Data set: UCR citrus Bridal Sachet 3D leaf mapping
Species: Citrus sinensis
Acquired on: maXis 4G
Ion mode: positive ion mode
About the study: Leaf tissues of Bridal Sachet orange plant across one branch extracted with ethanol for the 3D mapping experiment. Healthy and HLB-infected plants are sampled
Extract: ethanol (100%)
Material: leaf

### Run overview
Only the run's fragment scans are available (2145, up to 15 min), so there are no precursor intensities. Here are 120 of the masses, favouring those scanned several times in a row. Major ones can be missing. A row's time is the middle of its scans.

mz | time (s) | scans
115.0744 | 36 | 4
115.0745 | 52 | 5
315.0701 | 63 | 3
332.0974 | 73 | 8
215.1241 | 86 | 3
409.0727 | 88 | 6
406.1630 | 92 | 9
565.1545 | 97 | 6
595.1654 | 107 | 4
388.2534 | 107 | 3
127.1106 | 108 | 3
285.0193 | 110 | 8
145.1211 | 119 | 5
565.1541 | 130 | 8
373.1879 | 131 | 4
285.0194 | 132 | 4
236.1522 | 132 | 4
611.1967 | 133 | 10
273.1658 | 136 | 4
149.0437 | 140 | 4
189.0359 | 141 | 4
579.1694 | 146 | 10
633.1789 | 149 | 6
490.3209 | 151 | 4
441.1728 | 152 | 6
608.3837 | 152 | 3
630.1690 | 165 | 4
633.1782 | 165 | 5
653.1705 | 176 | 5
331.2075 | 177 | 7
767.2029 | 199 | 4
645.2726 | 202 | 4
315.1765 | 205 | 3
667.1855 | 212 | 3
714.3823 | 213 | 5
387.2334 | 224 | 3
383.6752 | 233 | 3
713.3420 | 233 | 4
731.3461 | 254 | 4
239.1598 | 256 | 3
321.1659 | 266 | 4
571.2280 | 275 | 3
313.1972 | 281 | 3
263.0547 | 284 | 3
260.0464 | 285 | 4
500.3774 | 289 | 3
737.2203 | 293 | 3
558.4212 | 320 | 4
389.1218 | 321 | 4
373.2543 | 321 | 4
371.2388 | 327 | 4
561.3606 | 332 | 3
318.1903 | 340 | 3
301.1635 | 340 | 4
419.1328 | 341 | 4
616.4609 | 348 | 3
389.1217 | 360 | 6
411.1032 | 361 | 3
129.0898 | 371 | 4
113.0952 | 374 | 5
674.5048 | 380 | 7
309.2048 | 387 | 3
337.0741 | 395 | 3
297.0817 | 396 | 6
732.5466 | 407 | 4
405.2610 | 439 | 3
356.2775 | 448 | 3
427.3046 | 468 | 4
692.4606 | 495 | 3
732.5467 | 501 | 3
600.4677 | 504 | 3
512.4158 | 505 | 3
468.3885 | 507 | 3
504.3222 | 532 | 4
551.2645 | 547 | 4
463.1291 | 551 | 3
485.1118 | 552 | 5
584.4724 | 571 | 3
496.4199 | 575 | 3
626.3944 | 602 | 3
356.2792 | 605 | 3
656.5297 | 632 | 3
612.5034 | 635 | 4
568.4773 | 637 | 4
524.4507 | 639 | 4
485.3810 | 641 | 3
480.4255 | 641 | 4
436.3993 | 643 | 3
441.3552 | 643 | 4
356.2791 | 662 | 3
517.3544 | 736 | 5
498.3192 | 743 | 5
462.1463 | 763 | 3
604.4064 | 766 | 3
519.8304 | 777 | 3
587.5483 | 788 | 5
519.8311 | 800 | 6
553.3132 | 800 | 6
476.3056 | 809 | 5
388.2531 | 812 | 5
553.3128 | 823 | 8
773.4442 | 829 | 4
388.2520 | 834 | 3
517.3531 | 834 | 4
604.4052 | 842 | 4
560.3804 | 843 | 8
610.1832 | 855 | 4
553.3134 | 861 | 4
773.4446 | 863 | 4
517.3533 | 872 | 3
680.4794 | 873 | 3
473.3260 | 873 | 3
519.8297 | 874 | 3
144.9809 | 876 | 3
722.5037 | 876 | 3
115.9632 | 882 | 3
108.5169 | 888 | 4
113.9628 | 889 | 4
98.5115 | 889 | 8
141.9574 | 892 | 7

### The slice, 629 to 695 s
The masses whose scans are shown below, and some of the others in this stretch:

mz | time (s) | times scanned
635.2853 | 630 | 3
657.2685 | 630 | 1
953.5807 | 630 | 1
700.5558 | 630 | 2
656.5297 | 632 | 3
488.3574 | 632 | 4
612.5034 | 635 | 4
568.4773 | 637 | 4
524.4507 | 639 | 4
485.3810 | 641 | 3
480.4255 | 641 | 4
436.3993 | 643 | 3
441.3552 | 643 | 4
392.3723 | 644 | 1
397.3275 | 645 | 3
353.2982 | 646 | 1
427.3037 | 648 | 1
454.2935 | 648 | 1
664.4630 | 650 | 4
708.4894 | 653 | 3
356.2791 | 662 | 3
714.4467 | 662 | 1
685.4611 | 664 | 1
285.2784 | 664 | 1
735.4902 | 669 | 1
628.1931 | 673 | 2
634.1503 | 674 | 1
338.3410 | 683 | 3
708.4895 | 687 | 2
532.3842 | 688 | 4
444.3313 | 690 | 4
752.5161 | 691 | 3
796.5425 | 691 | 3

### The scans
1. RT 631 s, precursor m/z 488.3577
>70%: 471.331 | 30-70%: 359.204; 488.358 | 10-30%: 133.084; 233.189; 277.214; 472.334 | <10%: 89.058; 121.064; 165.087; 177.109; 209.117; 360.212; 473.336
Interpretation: Likely CC(C)(C)CC(C)(C)c1ccc(OCCOCCOCCOCCOCCOCCO)cc1 (C26H46O7, [M+NH4]+). (p = 0.75). Class: Benzene and substituted derivatives.
Annotated peaks:
- m/z 121.064 C8H9O+
- m/z 209.117 C12H17O3+
- m/z 233.189 C16H25O+ (piece *CCOc1ccc(C(C)(C)CC(C)(C)C)cc1)
- m/z 359.204 C18H31O7+ (piece *c1ccc(OCCOCCOCCOCCOCCOCCO)cc1)
- m/z 471.331 C26H47O7+ (loss of NH3)
- m/z 488.358 C26H50NO7+ precursor
Candidates for C26H46O7 [M+NH4]+, with the chance of each:
- CC(C)(C)CC(C)(C)c1ccc(OCCOCCOCCOCCOCCOCCO)cc1, p=0.75
- something else, p=0.25

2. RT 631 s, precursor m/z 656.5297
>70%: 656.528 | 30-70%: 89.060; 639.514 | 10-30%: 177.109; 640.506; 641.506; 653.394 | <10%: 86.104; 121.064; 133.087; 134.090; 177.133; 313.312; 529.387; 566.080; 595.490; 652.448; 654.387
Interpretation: Best ion formula, uncertain: C34H74NO10+. A better scan would help confirm this.

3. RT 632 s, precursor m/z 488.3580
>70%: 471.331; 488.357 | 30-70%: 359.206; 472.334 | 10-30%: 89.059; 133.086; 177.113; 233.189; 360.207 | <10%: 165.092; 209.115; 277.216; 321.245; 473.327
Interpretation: Likely CC(C)(C)CC(C)(C)c1ccc(OCCOCCOCCOCCOCCOCCO)cc1 (C26H46O7, [M+NH4]+). (p = 0.75). Class: Benzene and substituted derivatives.
Annotated peaks:
- m/z 165.092 C10H13O2+
- m/z 209.115 C12H17O3+
- m/z 233.189 C16H25O+ (piece *CCOc1ccc(C(C)(C)CC(C)(C)C)cc1)
- m/z 359.206 C18H31O7+ (piece *c1ccc(OCCOCCOCCOCCOCCOCCO)cc1)
- m/z 471.331 C26H47O7+ (loss of NH3)
- m/z 488.357 C26H50NO7+ precursor
Candidates for C26H46O7 [M+NH4]+, with the chance of each:
- CC(C)(C)CC(C)(C)c1ccc(OCCOCCOCCOCCOCCOCCO)cc1, p=0.75
- something else, p=0.25

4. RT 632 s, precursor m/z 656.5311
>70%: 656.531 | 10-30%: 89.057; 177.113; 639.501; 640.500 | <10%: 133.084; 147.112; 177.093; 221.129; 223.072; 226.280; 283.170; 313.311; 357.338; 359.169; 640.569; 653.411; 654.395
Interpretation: Best ion formula, uncertain: C34H74NO10+.

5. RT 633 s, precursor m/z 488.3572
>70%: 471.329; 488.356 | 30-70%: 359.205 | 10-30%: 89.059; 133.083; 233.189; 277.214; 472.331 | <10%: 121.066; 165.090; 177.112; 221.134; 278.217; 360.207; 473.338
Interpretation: Likely CC(C)(C)CC(C)(C)c1ccc(OCCOCCOCCOCCOCCOCCO)cc1 (C26H46O7, [M+NH4]+). (p = 0.75). Class: Benzene and substituted derivatives.
Annotated peaks:
- m/z 121.066 C8H9O+
- m/z 165.090 C10H13O2+
- m/z 233.189 C16H25O+ (piece *CCOc1ccc(C(C)(C)CC(C)(C)C)cc1)
- m/z 359.205 C18H31O7+ (piece *c1ccc(OCCOCCOCCOCCOCCOCCO)cc1)
- m/z 471.329 C26H47O7+ (loss of NH3)
- m/z 488.356 C26H50NO7+ precursor
Candidates for C26H46O7 [M+NH4]+, with the chance of each:
- CC(C)(C)CC(C)(C)c1ccc(OCCOCCOCCOCCOCCOCCO)cc1, p=0.75
- something else, p=0.25

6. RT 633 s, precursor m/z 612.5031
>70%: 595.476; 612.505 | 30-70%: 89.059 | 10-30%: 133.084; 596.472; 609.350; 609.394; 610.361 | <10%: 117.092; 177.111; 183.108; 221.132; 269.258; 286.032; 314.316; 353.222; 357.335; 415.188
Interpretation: Best ion formula, uncertain: C32H70NO9+. (p = 0.65).
Annotated peaks:
- m/z 117.092 C6H13O2+
- m/z 221.132 C17H17+
- m/z 595.476 C32H67O9+ (loss of NH3)
- m/z 596.472 C31H66NO9+ (loss of CH4)
- m/z 612.505 C32H70NO9+ precursor

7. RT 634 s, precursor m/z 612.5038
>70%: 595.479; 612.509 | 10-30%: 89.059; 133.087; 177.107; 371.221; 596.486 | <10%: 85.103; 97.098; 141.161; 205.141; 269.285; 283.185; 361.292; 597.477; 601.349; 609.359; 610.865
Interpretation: Best ion formula, uncertain: C32H70NO9+. (p = 0.58).
Annotated peaks:
- m/z 205.141 C10H21O4+
- m/z 269.285 C18H37O+
- m/z 595.479 C32H67O9+ (loss of NH3)
- m/z 612.509 C32H70NO9+ precursor
Candidates for C32H66O9 [M+NH4]+, with the chance of each:
- CCCCCCCCCCCCCCCCOCCOCCOCCOCCOCCOCCOCCOCCO, p=0.38
- something else, p=0.62

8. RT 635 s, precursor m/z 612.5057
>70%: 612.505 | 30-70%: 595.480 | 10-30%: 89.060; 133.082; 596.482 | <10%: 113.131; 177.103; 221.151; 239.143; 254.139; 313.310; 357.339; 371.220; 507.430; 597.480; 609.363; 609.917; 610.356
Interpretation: Likely formula C32H66O9 ([M+NH4]+, ion C32H70NO9+). A better scan would help confirm this. (p = 0.91).
Annotated peaks:
- m/z 113.131 C8H17+
- m/z 221.151 C14H21O2+
- m/z 239.143 C17H19O+
- m/z 254.139 C13H20NO4+
- m/z 313.310 C20H41O2+
- m/z 595.480 C32H67O9+ (loss of NH3)
- m/z 612.505 C32H70NO9+ precursor
Candidates for C32H66O9 [M+NH4]+, with the chance of each:
- CCCCCCCCCCCCCCCCOCCOCCOCCOCCOCCOCCOCCOCCO, p=0.47
- something else, p=0.53

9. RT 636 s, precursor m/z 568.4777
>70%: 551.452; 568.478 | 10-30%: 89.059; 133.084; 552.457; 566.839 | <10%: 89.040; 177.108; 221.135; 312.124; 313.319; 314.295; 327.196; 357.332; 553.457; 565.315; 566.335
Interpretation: Tentatively CCCCCCCCCCCCCCCCOCCOCCOCCOCCOCCOCCOCCO or a related isomer (C30H62O8, [M+NH4]+). (p = 0.50). Class: Organooxygen compounds. A better scan would help confirm this.
Annotated peaks:
- m/z 551.452 C30H63O8+ (loss of NH3)
- m/z 568.478 C30H66NO8+ precursor

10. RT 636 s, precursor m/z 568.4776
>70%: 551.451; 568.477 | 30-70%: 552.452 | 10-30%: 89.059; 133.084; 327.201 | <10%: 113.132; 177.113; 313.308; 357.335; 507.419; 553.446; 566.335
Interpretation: Tentatively CCCCCCCCCCCCCCCCOCCOCCOCCOCCOCCOCCOCCO or a related isomer (C30H62O8, [M+NH4]+). (p = 0.63). Class: Organooxygen compounds.
Annotated peaks:
- m/z 113.132 C8H17+
- m/z 327.201 C14H31O8+
- m/z 507.419 C28H59O7+ (loss of C2H7NO)
- m/z 551.451 C30H63O8+ (loss of NH3)
- m/z 568.477 C30H66NO8+ precursor

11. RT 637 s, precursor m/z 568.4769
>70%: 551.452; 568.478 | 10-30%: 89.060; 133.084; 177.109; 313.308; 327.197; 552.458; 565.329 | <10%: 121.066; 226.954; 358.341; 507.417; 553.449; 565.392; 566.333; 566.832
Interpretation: Tentatively CCCCCCCCCCCCCCCCOCCOCCOCCOCCOCCOCCOCCO or a related isomer (C30H62O8, [M+NH4]+). (p = 0.50). Class: Organooxygen compounds. A better scan would help confirm this.
Annotated peaks:
- m/z 551.452 C30H63O8+ (loss of NH3)
- m/z 568.478 C30H66NO8+ precursor

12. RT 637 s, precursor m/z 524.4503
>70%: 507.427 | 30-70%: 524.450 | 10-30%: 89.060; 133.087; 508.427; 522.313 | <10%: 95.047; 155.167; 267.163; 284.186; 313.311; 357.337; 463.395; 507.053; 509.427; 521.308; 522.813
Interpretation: Likely formula C28H58O7 ([M+NH4]+, ion C28H62NO7+). (p = 0.93). Class: Organooxygen compounds. A better scan would help confirm this.
Annotated peaks:
- m/z 463.395 C26H55O6+ (loss of C2H7NO)
- m/z 507.427 C28H59O7+ (loss of NH3)
- m/z 524.450 C28H62NO7+ precursor
Candidates for C28H58O7 [M+NH4]+, with the chance of each:
- CCCCCCCCCCCCCCCCOCCOCCOCCOCCOCCOCCO, p=0.47
- something else, p=0.53

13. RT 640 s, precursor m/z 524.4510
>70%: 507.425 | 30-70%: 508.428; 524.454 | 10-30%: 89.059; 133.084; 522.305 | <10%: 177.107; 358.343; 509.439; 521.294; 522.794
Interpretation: Best ion formula, uncertain: C28H62NO7+. (p = 0.58).
Annotated peaks:
- m/z 507.425 C28H59O7+ (loss of NH3)
- m/z 524.454 C28H62NO7+ precursor
Candidates for C28H58O7 [M+NH4]+, with the chance of each:
- CCCCCCCCCCCCCCCCOCCOCCOCCOCCOCCOCCO, p=0.44
- something else, p=0.56

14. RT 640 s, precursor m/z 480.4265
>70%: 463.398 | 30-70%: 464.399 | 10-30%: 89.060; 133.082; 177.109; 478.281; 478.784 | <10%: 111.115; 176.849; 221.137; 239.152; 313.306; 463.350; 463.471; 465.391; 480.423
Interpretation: Likely formula C26H54O6 ([M+NH4]+, ion C26H58NO6+). A better scan would help confirm this. (p = 0.92).
Annotated peaks:
- m/z 111.115 C8H15+
- m/z 463.398 C26H55O6+ (loss of NH3)
- m/z 480.423 C26H58NO6+ precursor
Candidates for C26H54O6 [M+NH4]+, with the chance of each:
- 2-[2-[2-[2-(2-hexadecoxyethoxy)ethoxy]ethoxy]ethoxy]ethanol, CCCCCCCCCCCCCCCCOCCOCCOCCOCCOCCO, p=0.36
- something else, p=0.64

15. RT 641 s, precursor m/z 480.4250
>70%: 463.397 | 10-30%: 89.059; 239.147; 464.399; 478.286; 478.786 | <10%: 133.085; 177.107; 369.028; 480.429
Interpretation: Likely formula C26H54O6 ([M+NH4]+, ion C26H58NO6+). (p = 0.92).
Annotated peaks:
- m/z 239.147 C10H23O6+
- m/z 463.397 C26H55O6+ (loss of NH3)
- m/z 480.429 C26H58NO6+ precursor
Candidates for C26H54O6 [M+NH4]+, with the chance of each:
- 2-[2-[2-[2-(2-hexadecoxyethoxy)ethoxy]ethoxy]ethoxy]ethanol, CCCCCCCCCCCCCCCCOCCOCCOCCOCCOCCO, p=0.41
- something else, p=0.59

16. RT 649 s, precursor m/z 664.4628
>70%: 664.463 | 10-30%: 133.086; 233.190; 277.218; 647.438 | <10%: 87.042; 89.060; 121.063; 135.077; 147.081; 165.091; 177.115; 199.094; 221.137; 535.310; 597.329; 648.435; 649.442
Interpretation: The ion is C34H66NO11+. (p = 0.94). Class: Benzene and substituted derivatives.
Annotated peaks:
- m/z 87.042 C4H7O2+
- m/z 89.060 C4H9O2+
- m/z 121.063 C8H9O+
- m/z 133.086 C6H13O3+
- m/z 147.081 C10H11O+
- m/z 165.091 C10H13O2+
- m/z 199.094 C10H15O4+
- m/z 221.137 C10H21O5+
- m/z 233.190 C16H25O+
- m/z 277.218 C18H29O2+
- m/z 535.310 C26H47O11+ (loss of C8H19N)
- m/z 647.438 C34H63O11+ (loss of NH3)
- m/z 648.435 C33H62NO11+ (loss of CH4)
- m/z 664.463 C34H66NO11+ precursor

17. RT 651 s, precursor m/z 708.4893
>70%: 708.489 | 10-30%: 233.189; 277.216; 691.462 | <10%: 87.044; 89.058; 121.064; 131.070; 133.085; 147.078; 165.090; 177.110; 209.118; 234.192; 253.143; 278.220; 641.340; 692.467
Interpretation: Likely formula C36H66O12 ([M+NH4]+, ion C36H70NO12+). (p = 0.95).
Annotated peaks:
- m/z 87.044 C4H7O2+
- m/z 121.064 C8H9O+
- m/z 131.070 C6H11O3+
- m/z 133.085 C6H13O3+
- m/z 165.090 C10H13O2+
- m/z 177.110 C8H17O4+
- m/z 209.118 C12H17O3+
- m/z 233.189 C16H25O+
- m/z 253.143 C14H21O4+
- m/z 277.216 C18H29O2+
- m/z 691.462 C36H67O12+ (loss of NH3)
Candidates for C36H66O12 [M+NH4]+, with the chance of each:
- Octoxynol-11, CC(C)(C)CC(C)(C)c1ccc(OCCOCCOCCOCCOCCOCCOCCOCCOCCOCCOCCO)cc1, p=0.51
- CCCCCCCCc1ccc(OCCOCCOCCOCCOCCOCCOCCOCCOCCOCCOCCO)cc1, p=0.11
- something else, p=0.38

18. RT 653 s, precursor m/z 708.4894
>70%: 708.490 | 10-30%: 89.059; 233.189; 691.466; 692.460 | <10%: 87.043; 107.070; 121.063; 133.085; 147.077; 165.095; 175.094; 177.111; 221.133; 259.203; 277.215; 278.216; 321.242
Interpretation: The ion is C36H70NO12+. (p = 0.98).
Annotated peaks:
- m/z 87.043 C4H7O2+
- m/z 89.059 C4H9O2+
- m/z 107.070 C4H11O3+
- m/z 121.063 C8H9O+
- m/z 133.085 C6H13O3+
- m/z 175.094 C8H15O4+
- m/z 177.111 C8H17O4+
- m/z 221.133 C17H17+
- m/z 233.189 C16H25O+
- m/z 259.203 C18H27O+
- m/z 277.215 C18H29O2+
- m/z 321.242 C20H33O3+
- m/z 691.466 C36H67O12+ (loss of NH3)
- m/z 692.460 C35H66NO12+ (loss of CH4)
- m/z 708.490 C36H70NO12+ precursor

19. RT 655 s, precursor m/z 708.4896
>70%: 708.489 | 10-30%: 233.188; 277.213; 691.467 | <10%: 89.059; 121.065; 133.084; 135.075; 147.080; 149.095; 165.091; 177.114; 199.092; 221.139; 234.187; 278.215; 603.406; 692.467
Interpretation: The ion is C36H70NO12+. (p = 0.95).
Annotated peaks:
- m/z 89.059 C4H9O2+
- m/z 121.065 C8H9O+
- m/z 133.084 C6H13O3+
- m/z 147.080 C10H11O+
- m/z 149.095 C10H13O+
- m/z 165.091 C10H13O2+
- m/z 221.139 C10H21O5+
- m/z 233.188 C16H25O+
- m/z 277.213 C18H29O2+
- m/z 603.406 C32H59O10+ (loss of C4H11NO2)
- m/z 708.489 C36H70NO12+ precursor

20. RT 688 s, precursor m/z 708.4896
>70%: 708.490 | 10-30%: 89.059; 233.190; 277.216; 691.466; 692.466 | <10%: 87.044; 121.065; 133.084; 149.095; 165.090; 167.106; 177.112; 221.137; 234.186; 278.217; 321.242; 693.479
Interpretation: Tentatively Octoxynol-11, CC(C)(C)CC(C)(C)c1ccc(OCCOCCOCCOCCOCCOCCOCCOCCOCCOCCOCCO)cc1 (C36H66O12, [M+NH4]+). (p = 0.50).
Annotated peaks:
- m/z 87.044 C4H7O2+
- m/z 89.059 C4H9O2+
- m/z 121.065 C8H9O+
- m/z 133.084 C6H13O3+
- m/z 149.095 C10H13O+
- m/z 165.090 C10H13O2+
- m/z 167.106 C10H15O2+
- m/z 177.112 C8H17O4+
- m/z 221.137 C10H21O5+
- m/z 233.190 C16H25O+
- m/z 234.186 C15H24NO+
- m/z 277.216 C18H29O2+
- m/z 321.242 C20H33O3+
- m/z 691.466 C36H67O12+ (loss of NH3)
- m/z 708.490 C36H70NO12+ precursor
Candidates for C36H66O12 [M+NH4]+, with the chance of each:
- Octoxynol-11, CC(C)(C)CC(C)(C)c1ccc(OCCOCCOCCOCCOCCOCCOCCOCCOCCOCCOCCO)cc1, p=0.50
- CCCCCCCCc1ccc(OCCOCCOCCOCCOCCOCCOCCOCCOCCOCCOCCO)cc1, p=0.11
- something else, p=0.39

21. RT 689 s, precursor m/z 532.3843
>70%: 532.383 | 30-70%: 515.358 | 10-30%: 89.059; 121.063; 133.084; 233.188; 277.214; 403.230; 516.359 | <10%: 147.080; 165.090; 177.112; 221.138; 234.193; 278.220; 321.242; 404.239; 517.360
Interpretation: Likely CC(C)(C)CC(C)(C)c1ccc(OCCOCCOCCOCCOCCOCCOCCO)cc1 (C28H50O8, [M+NH4]+). (p = 0.76). Class: Benzene and substituted derivatives.
Annotated peaks:
- m/z 147.080 C10H11O+
- m/z 165.090 C10H13O2+
- m/z 233.188 C16H25O+ (piece *CCOc1ccc(C(C)(C)CC(C)(C)C)cc1)
- m/z 277.214 C18H29O2+ (piece *CCOCCOc1ccc(C(C)(C)CC(C)(C)C)cc1)
- m/z 403.230 C20H35O8+ (piece *c1ccc(OCCOCCOCCOCCOCCOCCOCCO)cc1)
- m/z 515.358 C28H51O8+ (loss of NH3)
- m/z 532.383 C28H54NO8+ precursor
Candidates for C28H50O8 [M+NH4]+, with the chance of each:
- CC(C)(C)CC(C)(C)c1ccc(OCCOCCOCCOCCOCCOCCOCCO)cc1, p=0.76
- CCCCCC(C)(C)c1ccc(OCCOCCOCCOCCOCCOCCOCCO)cc1, p=0.04
- something else, p=0.20

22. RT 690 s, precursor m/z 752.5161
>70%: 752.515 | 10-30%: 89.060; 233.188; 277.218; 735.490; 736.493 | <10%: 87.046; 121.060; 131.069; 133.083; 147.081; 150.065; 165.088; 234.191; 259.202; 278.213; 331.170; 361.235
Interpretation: Best ion formula, uncertain: C38H74NO13+. (p = 0.74).
Annotated peaks:
- m/z 89.060 C4H9O2+
- m/z 131.069 C6H11O3+
- m/z 147.081 C10H11O+
- m/z 233.188 C16H25O+
- m/z 277.218 C18H29O2+
- m/z 331.170 C23H23O2+
- m/z 361.235 C22H33O4+
- m/z 735.490 C38H71O13+ (loss of NH3)
- m/z 752.515 C38H74NO13+ precursor
Candidates for C38H70O13 [M+NH4]+, with the chance of each:
- CC(C)(C)CC(C)(C)c1ccc(OCCOCCOCCOCCOCCOCCOCCOCCOCCOCCOCCOCCO)cc1, p=0.10
- CCCCCCCCc1ccc(OCCOCCOCCOCCOCCOCCOCCOCCOCCOCCOCCOCCO)cc1, p=0.09
- something else, p=0.81

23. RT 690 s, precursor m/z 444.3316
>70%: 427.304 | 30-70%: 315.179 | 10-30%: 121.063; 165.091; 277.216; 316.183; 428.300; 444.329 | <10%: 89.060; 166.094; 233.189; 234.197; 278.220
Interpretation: Likely CC(C)(C)CC(C)(C)c1ccc(OCCOCCOCCOCCOCCO)cc1 (C24H42O6, [M+NH4]+). (p = 0.72). Class: Benzene and substituted derivatives.
Annotated peaks:
- m/z 121.063 C8H9O+
- m/z 165.091 C10H13O2+
- m/z 233.189 C16H25O+ (piece *CCOc1ccc(C(C)(C)CC(C)(C)C)cc1)
- m/z 315.179 C16H27O6+ (piece *c1ccc(OCCOCCOCCOCCOCCO)cc1)
- m/z 427.304 C24H43O6+ (loss of NH3)
- m/z 428.300 C23H42NO6+ (loss of CH4)
- m/z 444.329 C24H46NO6+ precursor
Candidates for C24H42O6 [M+NH4]+, with the chance of each:
- CC(C)(C)CC(C)(C)c1ccc(OCCOCCOCCOCCOCCO)cc1, p=0.72
- CCCCCC(C)(C)c1ccc(OCCOCCOCCOCCOCCO)cc1, p=0.05
- something else, p=0.23

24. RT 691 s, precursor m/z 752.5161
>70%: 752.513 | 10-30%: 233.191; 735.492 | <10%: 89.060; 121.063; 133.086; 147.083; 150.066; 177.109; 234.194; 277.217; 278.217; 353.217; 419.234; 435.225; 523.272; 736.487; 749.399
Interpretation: Best ion formula, uncertain: C38H74NO13+. (p = 0.80).
Annotated peaks:
- m/z 89.060 C4H9O2+
- m/z 121.063 C8H9O+
- m/z 133.086 C6H13O3+
- m/z 233.191 C16H25O+
- m/z 277.217 C18H29O2+
- m/z 353.217 C16H33O8+
- m/z 435.225 C20H35O10+
- m/z 523.272 C24H43O12+
- m/z 735.492 C38H71O13+ (loss of NH3)
- m/z 736.487 C37H70NO13+ (loss of CH4)
- m/z 752.513 C38H74NO13+ precursor
Candidates for C38H70O13 [M+NH4]+, with the chance of each:
- CC(C)(C)CC(C)(C)c1ccc(OCCOCCOCCOCCOCCOCCOCCOCCOCCOCCOCCOCCO)cc1, p=0.15
- CCCCCCCCc1ccc(OCCOCCOCCOCCOCCOCCOCCOCCOCCOCCOCCOCCO)cc1, p=0.13
- something else, p=0.72

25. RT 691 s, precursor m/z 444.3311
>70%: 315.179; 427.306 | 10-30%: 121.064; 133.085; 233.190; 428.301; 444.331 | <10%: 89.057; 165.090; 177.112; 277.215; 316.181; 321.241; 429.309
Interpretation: Tentatively CC(C)(C)CC(C)(C)c1ccc(OCCOCCOCCOCCOCCO)cc1 or a related isomer (C24H42O6, [M+NH4]+). (p = 0.52).
Annotated peaks:
- m/z 121.064 C8H9O+
- m/z 165.090 C10H13O2+
- m/z 233.190 C16H25O+
- m/z 315.179 C16H27O6+ (loss of C8H19N)
- m/z 427.306 C24H43O6+ (loss of NH3)
- m/z 428.301 C23H42NO6+ (loss of CH4)
- m/z 444.331 C24H46NO6+ precursor
Candidates for C24H42O6 [M+NH4]+, with the chance of each:
- CC(C)(C)CC(C)(C)c1ccc(OCCOCCOCCOCCOCCO)cc1, p=0.41
- something else, p=0.59

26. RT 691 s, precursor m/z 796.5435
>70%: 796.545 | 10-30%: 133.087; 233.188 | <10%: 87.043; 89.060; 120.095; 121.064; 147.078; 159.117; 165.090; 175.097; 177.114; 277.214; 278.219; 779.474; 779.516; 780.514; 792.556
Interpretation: The ion is C40H78NO14+. (p = 0.96).
Annotated peaks:
- m/z 87.043 C4H7O2+
- m/z 89.060 C4H9O2+
- m/z 121.064 C8H9O+
- m/z 133.087 C6H13O3+
- m/z 159.117 C12H15+
- m/z 165.090 C10H13O2+
- m/z 175.097 C8H15O4+
- m/z 233.188 C16H25O+
- m/z 277.214 C18H29O2+
- m/z 779.516 C40H75O14+ (loss of NH3)
- m/z 780.514 C39H74NO14+ (loss of CH4)
- m/z 796.545 C40H78NO14+ precursor

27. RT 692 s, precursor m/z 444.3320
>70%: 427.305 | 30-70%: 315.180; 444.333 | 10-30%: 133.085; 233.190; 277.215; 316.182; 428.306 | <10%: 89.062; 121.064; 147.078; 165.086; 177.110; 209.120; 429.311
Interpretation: Likely CC(C)(C)CC(C)(C)c1ccc(OCCOCCOCCOCCOCCO)cc1 (C24H42O6, [M+NH4]+). (p = 0.74). Class: Benzene and substituted derivatives.
Annotated peaks:
- m/z 121.064 C8H9O+
- m/z 233.190 C16H25O+ (piece *CCOc1ccc(C(C)(C)CC(C)(C)C)cc1)
- m/z 315.180 C16H27O6+ (piece *c1ccc(OCCOCCOCCOCCOCCO)cc1)
- m/z 427.305 C24H43O6+ (loss of NH3)
- m/z 444.333 C24H46NO6+ precursor
Candidates for C24H42O6 [M+NH4]+, with the chance of each:
- CC(C)(C)CC(C)(C)c1ccc(OCCOCCOCCOCCOCCO)cc1, p=0.74
- CCCCCC(C)(C)c1ccc(OCCOCCOCCOCCOCCO)cc1, p=0.05
- something else, p=0.21

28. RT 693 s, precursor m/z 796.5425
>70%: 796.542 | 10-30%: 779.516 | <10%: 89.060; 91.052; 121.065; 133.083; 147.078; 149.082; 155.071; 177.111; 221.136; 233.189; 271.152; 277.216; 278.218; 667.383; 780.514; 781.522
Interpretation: The ion is C40H78NO14+. (p = 0.96).
Annotated peaks:
- m/z 89.060 C4H9O2+
- m/z 121.065 C8H9O+
- m/z 147.078 C10H11O+
- m/z 149.082 C6H13O4+
- m/z 155.071 C8H11O3+
- m/z 177.111 C8H17O4+
- m/z 221.136 C10H21O5+
- m/z 233.189 C16H25O+
- m/z 271.152 C14H23O5+
- m/z 277.216 C18H29O2+
- m/z 667.383 C32H59O14+ (loss of C8H19N)
- m/z 779.516 C40H75O14+ (loss of NH3)
- m/z 780.514 C39H74NO14+ (loss of CH4)
- m/z 796.542 C40H78NO14+ precursor

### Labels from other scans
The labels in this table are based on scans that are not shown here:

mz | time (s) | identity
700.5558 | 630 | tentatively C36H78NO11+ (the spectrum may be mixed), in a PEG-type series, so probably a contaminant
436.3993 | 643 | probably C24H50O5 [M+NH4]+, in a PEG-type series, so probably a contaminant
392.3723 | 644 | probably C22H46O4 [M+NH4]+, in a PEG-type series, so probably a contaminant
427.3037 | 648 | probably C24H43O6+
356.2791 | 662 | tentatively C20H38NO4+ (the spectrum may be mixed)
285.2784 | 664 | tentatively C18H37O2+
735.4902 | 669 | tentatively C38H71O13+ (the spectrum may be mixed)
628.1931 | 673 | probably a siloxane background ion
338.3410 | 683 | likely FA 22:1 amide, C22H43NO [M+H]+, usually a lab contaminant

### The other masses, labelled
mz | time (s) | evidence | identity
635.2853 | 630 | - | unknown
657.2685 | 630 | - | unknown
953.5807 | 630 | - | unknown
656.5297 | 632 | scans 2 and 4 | tentatively C34H74NO10+, in a PEG-type series, so probably a contaminant
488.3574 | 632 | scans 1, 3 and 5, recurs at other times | likely CC(C)(C)CC(C)(C)c1ccc(OCCOCCOCCOCCOCCOCCO)cc1, C26H46O7 [M+NH4]+, usually a lab contaminant (perhaps background, or a peak's tail)
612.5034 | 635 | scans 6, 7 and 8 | probably C32H66O9 [M+NH4]+, in a PEG-type series, so probably a contaminant
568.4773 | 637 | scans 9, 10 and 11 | tentatively CCCCCCCCCCCCCCCCOCCOCCOCCOCCOCCOCCOCCO or an isomer, C30H62O8 [M+NH4]+, usually a lab contaminant
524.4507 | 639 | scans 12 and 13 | probably C28H58O7 [M+NH4]+, in a PEG-type series, so probably a contaminant
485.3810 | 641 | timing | probably [M+Na]+ of the molecule that gives 480.4255 (C26H54O6), in a PEG-type series, so probably a contaminant
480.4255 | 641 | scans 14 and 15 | probably C26H54O6 [M+NH4]+, in a PEG-type series, so probably a contaminant
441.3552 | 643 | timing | probably [M+Na]+ of the molecule that gives 436.3993 (C24H50O5), in a PEG-type series, so probably a contaminant
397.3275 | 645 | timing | probably [M+Na]+ of the molecule that gives 392.3723 (C22H46O4), in a PEG-type series, so probably a contaminant
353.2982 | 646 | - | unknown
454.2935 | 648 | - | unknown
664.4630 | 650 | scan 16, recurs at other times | C34H66NO11+ (perhaps background, or a peak's tail)
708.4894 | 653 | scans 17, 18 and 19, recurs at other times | probably C36H66O12 [M+NH4]+ (perhaps background, or a peak's tail)
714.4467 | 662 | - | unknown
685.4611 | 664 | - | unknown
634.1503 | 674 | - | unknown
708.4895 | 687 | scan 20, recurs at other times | tentatively Octoxynol-11, C36H66O12 [M+NH4]+, usually a lab contaminant (perhaps background, or a peak's tail)
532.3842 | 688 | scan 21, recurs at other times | likely CC(C)(C)CC(C)(C)c1ccc(OCCOCCOCCOCCOCCOCCOCCO)cc1, C28H50O8 [M+NH4]+, usually a lab contaminant (perhaps background, or a peak's tail)
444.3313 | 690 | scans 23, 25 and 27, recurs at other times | likely CC(C)(C)CC(C)(C)c1ccc(OCCOCCOCCOCCOCCO)cc1, C24H42O6 [M+NH4]+, usually a lab contaminant (perhaps background, or a peak's tail)
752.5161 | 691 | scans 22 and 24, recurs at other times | tentatively C38H74NO13+ (perhaps background, or a peak's tail)
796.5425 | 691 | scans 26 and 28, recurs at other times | C40H78NO14+ (perhaps background, or a peak's tail)

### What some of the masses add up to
- At 641 s, 2 masses probably come from one molecule, C26H54O6, in a PEG-type series, so probably a contaminant: 480.4255 [M+NH4]+ and 485.3810 [M+Na]+.
- At 643 s, 2 masses probably come from one molecule, C24H50O5, in a PEG-type series, so probably a contaminant: 436.3993 [M+NH4]+ and 441.3552 [M+Na]+.
- At 644 s, 2 masses probably come from one molecule, C22H46O4, in a PEG-type series, so probably a contaminant: 392.3723 [M+NH4]+ and 397.3275 [M+Na]+.